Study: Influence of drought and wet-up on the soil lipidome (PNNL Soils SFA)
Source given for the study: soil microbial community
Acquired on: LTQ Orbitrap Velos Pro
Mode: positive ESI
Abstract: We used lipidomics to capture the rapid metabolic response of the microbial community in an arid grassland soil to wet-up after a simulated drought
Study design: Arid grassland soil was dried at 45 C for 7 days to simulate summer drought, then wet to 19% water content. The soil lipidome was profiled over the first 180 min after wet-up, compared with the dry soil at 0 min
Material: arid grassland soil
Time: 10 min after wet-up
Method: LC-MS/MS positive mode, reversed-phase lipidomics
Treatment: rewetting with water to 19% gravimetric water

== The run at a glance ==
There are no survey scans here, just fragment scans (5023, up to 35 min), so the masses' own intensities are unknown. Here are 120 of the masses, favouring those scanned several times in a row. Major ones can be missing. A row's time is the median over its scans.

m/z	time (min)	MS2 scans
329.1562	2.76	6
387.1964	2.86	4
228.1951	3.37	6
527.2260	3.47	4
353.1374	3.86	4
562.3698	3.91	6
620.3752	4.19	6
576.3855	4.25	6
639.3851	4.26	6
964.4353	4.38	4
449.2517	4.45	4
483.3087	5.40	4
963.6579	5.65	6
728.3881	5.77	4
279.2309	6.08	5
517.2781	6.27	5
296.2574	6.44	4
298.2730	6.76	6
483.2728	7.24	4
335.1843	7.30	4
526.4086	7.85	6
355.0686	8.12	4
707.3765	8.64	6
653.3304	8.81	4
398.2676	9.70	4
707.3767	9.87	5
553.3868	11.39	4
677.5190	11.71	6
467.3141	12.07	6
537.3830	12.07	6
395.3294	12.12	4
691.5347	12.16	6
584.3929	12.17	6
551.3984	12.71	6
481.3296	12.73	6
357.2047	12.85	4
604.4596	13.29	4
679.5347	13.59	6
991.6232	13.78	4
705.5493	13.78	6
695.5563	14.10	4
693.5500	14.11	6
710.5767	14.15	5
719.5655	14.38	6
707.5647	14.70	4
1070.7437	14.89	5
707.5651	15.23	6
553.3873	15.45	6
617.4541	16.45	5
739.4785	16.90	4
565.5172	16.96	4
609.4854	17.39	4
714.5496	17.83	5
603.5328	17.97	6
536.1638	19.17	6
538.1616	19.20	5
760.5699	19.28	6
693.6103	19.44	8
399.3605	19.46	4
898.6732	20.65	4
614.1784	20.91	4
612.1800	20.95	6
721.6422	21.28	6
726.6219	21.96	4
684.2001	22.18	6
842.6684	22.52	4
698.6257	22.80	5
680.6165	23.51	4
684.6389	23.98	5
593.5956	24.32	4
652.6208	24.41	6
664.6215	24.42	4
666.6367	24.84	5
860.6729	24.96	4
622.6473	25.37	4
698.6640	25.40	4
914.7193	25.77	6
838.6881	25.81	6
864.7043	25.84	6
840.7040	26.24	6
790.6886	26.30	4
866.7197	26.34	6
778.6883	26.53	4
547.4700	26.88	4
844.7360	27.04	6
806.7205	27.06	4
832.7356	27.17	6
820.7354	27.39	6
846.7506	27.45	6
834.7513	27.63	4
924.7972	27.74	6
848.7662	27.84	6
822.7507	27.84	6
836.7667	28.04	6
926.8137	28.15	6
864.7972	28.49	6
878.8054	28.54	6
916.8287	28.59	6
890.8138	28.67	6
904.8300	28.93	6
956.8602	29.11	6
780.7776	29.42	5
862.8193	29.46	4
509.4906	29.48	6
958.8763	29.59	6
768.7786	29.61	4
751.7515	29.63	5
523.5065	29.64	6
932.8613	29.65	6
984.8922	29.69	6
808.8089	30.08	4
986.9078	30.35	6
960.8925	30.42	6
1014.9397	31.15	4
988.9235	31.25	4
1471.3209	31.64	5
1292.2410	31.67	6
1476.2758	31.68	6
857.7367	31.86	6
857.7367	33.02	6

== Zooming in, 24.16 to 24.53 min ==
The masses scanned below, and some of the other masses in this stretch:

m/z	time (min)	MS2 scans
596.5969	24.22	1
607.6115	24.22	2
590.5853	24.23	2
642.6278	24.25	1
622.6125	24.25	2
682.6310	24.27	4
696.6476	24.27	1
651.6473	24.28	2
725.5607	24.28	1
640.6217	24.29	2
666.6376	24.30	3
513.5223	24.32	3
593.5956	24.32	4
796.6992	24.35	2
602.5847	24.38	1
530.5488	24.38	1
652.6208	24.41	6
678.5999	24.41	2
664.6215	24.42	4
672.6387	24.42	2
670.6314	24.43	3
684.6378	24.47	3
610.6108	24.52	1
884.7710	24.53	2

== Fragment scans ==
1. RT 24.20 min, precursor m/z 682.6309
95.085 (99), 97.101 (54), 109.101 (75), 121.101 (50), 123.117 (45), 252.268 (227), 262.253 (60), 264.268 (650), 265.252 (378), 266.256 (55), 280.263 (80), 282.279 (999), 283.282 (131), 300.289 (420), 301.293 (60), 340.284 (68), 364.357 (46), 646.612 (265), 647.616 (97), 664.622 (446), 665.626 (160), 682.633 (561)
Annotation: Ion formula C42H84NO5+; adduct and structure open.
Fragment ions:
- 95.085 C7H11+
- 97.101 C7H13+
- 109.101 C8H13+
- 121.101 C9H13+
- 123.117 C9H15+
- 252.268 C17H34N+
- 262.253 C18H32N+
- 264.268 C18H34N+
- 265.252 C18H33O+
- 280.263 C18H34NO+
- 282.279 C18H36NO+
- 300.289 C18H38NO2+
- 340.284 C20H38NO3+
- 364.357 C24H46NO+
- 646.612 C42H80NO3+ loss of 2 H2O
- 664.622 C42H82NO4+ loss of H2O
- 682.633 C42H84NO5+ (precursor)

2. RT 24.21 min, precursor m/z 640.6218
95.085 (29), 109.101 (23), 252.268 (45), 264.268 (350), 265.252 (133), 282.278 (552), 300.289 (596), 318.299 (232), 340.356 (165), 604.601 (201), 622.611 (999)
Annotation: Probably Cer 40:0;O3, C40H81NO4, as [M+H]+.
Fragment ions:
- 252.268 C17H34N+
- 264.268 C18H34N+
- 265.252 C18H33O+
- 282.278 C18H36NO+
- 300.289 C18H38NO2+
- 318.299 C18H40NO3+
- 340.356 C22H46NO+
- 604.601 C40H78NO2+ loss of 2 H2O
- 622.611 C40H80NO3+ loss of H2O

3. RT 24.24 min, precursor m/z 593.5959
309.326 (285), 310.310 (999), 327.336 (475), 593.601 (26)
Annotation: Likely CCCCCCCCCCCCCCCCCC(=O)NCCNC(=O)CCCCCCCCCCCCCCCCC or a close isomer (C38H76N2O2, [M+H]+).
Fragment ions:
- 309.326 C20H41N2+
- 310.310 C20H40NO+
- 327.336 C20H43N2O+
- 593.601 C38H77N2O2+ (precursor)

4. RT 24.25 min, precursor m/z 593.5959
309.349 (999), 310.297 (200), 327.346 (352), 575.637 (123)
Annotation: Ion formula C38H77N2O2+; adduct and structure open. This scan alone may not settle the call.
Fragment ions:
- 309.349 C22H45+

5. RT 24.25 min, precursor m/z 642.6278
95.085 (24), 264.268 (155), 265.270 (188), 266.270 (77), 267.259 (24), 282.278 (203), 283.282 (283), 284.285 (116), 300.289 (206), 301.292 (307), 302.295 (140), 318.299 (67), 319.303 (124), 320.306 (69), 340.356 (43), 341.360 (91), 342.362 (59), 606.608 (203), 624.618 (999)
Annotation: Ion formula C40H82NO4+; adduct and structure open. The selected precursor is its M+2 isotope peak.

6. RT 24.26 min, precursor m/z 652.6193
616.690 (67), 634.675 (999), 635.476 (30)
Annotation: Reads as inorganic or metal-containing ion.

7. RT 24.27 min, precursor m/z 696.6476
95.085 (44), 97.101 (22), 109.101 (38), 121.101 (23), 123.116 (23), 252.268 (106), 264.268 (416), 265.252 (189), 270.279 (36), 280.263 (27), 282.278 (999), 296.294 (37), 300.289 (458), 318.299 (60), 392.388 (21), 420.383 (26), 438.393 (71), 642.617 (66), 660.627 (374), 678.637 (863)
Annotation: Ion C43H86NO5+, likely [M+H]+ of C43H85NO5; structure open.
Fragment ions:
- 95.085 C7H11+
- 252.268 C17H34N+
- 264.268 C18H34N+
- 265.252 C18H33O+
- 282.278 C18H36NO+
- 300.289 C18H38NO2+
- 318.299 C18H40NO3+
- 438.393 C27H52NO3+
- 642.617 C43H80NO2+ loss of 3 H2O
- 660.627 C43H82NO3+ loss of 2 H2O
- 678.637 C43H84NO4+ loss of H2O

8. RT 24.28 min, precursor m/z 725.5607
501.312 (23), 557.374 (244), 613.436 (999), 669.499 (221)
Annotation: Formula candidates: C53H73O+, score 0.09. Precursor loses C4H8 to 669.499.

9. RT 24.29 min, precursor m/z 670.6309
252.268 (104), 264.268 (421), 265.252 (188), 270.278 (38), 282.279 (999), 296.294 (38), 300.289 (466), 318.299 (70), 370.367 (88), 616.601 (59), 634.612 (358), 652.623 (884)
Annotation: Ion C41H84NO5+, likely [M+H]+ of C41H83NO5; structure open.
Fragment ions:
- 252.268 C17H34N+
- 264.268 C18H34N+
- 265.252 C18H33O+
- 282.279 C18H36NO+
- 300.289 C18H38NO2+
- 318.299 C18H40NO3+
- 370.367 C23H48NO2+
- 616.601 C41H78NO2+ loss of 3 H2O
- 634.612 C41H80NO3+ loss of 2 H2O
- 652.623 C41H82NO4+ loss of H2O

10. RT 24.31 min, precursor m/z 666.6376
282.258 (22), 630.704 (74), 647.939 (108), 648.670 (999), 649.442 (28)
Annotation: Tentative composition C42H84NO4+. Much of the strong signal is not assigned to this ion.

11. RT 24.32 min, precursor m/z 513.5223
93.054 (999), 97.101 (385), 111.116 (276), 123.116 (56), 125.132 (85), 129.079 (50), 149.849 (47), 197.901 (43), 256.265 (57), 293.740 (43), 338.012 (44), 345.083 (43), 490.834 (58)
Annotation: A weak lead: MG O-30:0, C33H68O3, [M+H]+.
Fragment ions:
- 93.054 C3H9O3+
- 97.101 C7H13+
- 111.116 C8H15+
- 123.116 C9H15+
- 125.132 C9H17+

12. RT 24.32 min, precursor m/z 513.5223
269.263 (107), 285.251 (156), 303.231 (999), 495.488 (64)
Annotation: Ion formula C33H69O3+; adduct and structure open. This scan alone may not settle the call. Much of the strong signal is not assigned to this ion.

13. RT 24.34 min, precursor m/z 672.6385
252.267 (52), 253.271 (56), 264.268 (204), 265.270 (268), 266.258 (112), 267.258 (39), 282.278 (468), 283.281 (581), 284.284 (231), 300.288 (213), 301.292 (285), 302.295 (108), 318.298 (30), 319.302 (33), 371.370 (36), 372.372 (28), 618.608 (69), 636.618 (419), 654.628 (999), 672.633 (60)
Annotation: Tentative composition C41H84NO5+. The selected precursor is its M+2 isotope peak.

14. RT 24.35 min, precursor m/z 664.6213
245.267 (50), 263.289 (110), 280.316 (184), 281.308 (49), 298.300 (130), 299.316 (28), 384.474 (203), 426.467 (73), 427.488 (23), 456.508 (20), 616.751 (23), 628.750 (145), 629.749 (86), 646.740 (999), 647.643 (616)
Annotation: Ion formula C42H82NO4+; adduct and structure open. This scan alone may not settle the call. Much of the strong signal is not assigned to this ion.

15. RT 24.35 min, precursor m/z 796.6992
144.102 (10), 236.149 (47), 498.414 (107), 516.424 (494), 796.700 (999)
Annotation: Level 3: DGTS 38:0 | C48H93NO7 | [M+H]+.
Fragment ions:
- 236.149 C10H22NO5+
- 498.414 C29H56NO5+
- 516.424 C29H58NO6+
- 796.700 C48H94NO7+ (precursor)

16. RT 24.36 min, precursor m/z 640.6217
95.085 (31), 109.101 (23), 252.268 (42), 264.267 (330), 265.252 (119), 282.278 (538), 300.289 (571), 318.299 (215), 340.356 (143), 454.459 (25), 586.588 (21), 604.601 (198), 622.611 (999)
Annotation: Probably Cer 40:0;O3, C40H81NO4, as [M+H]+.
Fragment ions:
- 252.268 C17H34N+
- 264.267 C18H34N+
- 265.252 C18H33O+
- 282.278 C18H36NO+
- 300.289 C18H38NO2+
- 318.299 C18H40NO3+
- 340.356 C22H46NO+
- 604.601 C40H78NO2+ loss of 2 H2O
- 622.611 C40H80NO3+ loss of H2O

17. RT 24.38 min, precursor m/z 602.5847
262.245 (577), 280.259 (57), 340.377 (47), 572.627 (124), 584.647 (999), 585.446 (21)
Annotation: Tentative composition C40H76NO2+. Much of the strong signal is not assigned to this ion.

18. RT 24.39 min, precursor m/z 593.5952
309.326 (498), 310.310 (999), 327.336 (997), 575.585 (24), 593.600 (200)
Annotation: [M+H]+ of C38H76N2O2; a weak lead is CCCCCCCCCCCCCCCCCC(=O)NCCNC(=O)CCCCCCCCCCCCCCCCC or something close to it.
Fragment ions:
- 309.326 C20H41N2+
- 310.310 C20H40NO+
- 327.336 C20H43N2O+
- 593.600 C38H77N2O2+ (precursor)

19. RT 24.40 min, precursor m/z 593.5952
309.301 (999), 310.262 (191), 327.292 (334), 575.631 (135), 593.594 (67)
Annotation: Ion formula C38H77N2O2+; adduct and structure open. This scan alone may not settle the call.
Structure candidates for C38H76N2O2 [M+H]+, most likely first:
- CCCCCCCCCCCCCCCCCC(=O)NCCNC(=O)CCCCCCCCCCCCCCCCC (0.42)
- something else (0.58)

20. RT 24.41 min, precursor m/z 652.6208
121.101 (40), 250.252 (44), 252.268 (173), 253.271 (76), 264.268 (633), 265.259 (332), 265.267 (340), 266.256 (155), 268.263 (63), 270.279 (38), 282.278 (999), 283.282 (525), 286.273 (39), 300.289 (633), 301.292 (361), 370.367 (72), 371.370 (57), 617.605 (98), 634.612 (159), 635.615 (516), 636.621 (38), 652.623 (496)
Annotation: A weak lead: Cer 41:1;O3, C41H81NO4, [M+H]+.
Fragment ions:
- 121.101 C9H13+
- 250.252 C17H32N+
- 252.268 C17H34N+
- 264.268 C18H34N+
- 268.263 C17H34NO+
- 282.278 C18H36NO+
- 300.289 C18H38NO2+
- 370.367 C23H48NO2+
- 634.612 C41H80NO3+ loss of H2O
- 652.623 C41H82NO4+ (precursor)

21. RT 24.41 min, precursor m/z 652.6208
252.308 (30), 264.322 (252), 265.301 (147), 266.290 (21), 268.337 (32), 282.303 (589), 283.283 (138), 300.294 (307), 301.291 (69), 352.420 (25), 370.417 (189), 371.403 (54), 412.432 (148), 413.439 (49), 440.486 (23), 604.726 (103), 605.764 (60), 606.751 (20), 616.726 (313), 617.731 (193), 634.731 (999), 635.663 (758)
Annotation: Tentative composition C41H82NO4+. Much of the strong signal is not assigned to this ion.

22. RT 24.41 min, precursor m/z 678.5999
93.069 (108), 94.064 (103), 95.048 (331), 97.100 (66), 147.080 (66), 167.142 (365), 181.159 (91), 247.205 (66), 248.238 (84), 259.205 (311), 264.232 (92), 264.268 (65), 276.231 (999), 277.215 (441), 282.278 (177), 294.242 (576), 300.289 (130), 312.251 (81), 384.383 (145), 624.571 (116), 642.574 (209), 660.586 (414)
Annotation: Ion C42H80NO5+, likely [M+H]+ of C42H79NO5; structure open.
Fragment ions:
- 93.069 C7H9+
- 94.064 C6H8N+
- 95.048 C6H7O+
- 97.100 C7H13+
- 147.080 C10H11O+
- 167.142 C11H19O+
- 181.159 C12H21O+
- 247.205 C17H27O+
- 259.205 C18H27O+
- 264.232 C17H30NO+
- 264.268 C18H34N+
- 276.231 C18H30NO+
- 277.215 C18H29O2+
- 282.278 C18H36NO+
- 294.242 C18H32NO2+
- 300.289 C18H38NO2+
- 312.251 C18H34NO3+
- 384.383 C24H50NO2+
- 624.571 C42H74NO2+ loss of 3 H2O

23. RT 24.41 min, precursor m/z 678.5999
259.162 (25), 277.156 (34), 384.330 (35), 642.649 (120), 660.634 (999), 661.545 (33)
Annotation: Tentative composition C42H80NO5+. This scan alone may not settle the call. Much of the strong signal is not assigned to this ion.

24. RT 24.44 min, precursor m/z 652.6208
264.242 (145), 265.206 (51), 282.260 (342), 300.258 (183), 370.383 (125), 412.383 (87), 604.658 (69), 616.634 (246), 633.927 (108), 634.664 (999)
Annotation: Tentative composition C41H82NO4+. Much of the strong signal is not assigned to this ion.

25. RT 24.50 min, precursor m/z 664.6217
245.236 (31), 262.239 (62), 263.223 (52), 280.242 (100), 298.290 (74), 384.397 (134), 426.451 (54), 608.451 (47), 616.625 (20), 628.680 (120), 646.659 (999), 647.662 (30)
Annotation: Ion formula C42H82NO4+; adduct and structure open. This scan alone may not settle the call. Much of the strong signal is not assigned to this ion.

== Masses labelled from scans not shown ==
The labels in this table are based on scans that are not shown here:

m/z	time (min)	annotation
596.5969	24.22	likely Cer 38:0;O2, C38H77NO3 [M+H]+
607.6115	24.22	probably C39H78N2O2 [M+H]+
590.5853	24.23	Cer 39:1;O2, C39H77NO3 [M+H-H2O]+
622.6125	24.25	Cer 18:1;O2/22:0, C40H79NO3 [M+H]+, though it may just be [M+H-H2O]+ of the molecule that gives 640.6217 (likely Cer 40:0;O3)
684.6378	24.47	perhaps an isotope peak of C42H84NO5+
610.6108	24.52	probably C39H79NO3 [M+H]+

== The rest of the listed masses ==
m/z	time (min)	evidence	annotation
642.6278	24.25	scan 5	perhaps an isotope peak of C40H82NO4+
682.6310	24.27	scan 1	C42H84NO5+
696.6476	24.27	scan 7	probably C43H85NO5 [M+H]+
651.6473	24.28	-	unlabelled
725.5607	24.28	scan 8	unlabelled
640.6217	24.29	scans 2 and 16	likely Cer 40:0;O3, C40H81NO4 [M+H]+
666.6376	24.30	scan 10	tentatively C42H84NO4+ (the spectrum may be mixed)
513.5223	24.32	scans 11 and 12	tentatively MG O-30:0, C33H68O3 [M+H]+
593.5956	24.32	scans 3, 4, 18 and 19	likely CCCCCCCCCCCCCCCCCC(=O)NCCNC(=O)CCCCCCCCCCCCCCCCC or an isomer, C38H76N2O2 [M+H]+, usually a lab contaminant
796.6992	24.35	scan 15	DGTS 38:0, C48H93NO7 [M+H]+
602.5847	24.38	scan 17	tentatively C40H76NO2+ (the spectrum may be mixed)
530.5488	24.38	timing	probably [M+NH4]+ of the molecule that gives 513.5223 (tentatively MG O-30:0)
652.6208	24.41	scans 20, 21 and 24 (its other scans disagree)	tentatively Cer 41:1;O3, C41H81NO4 [M+H]+
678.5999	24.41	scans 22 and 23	probably C42H79NO5 [M+H]+
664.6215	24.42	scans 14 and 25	probably C42H82NO4+ (the spectrum may be mixed)
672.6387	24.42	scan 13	perhaps an isotope peak of C41H84NO5+
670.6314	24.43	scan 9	probably C41H83NO5 [M+H]+
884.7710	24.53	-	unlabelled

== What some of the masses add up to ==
- At 24.32 min, 2 masses probably come from one molecule, tentatively MG O-30:0 (C33H68O3): 513.5223 [M+H]+ and 530.5488 [M+NH4]+.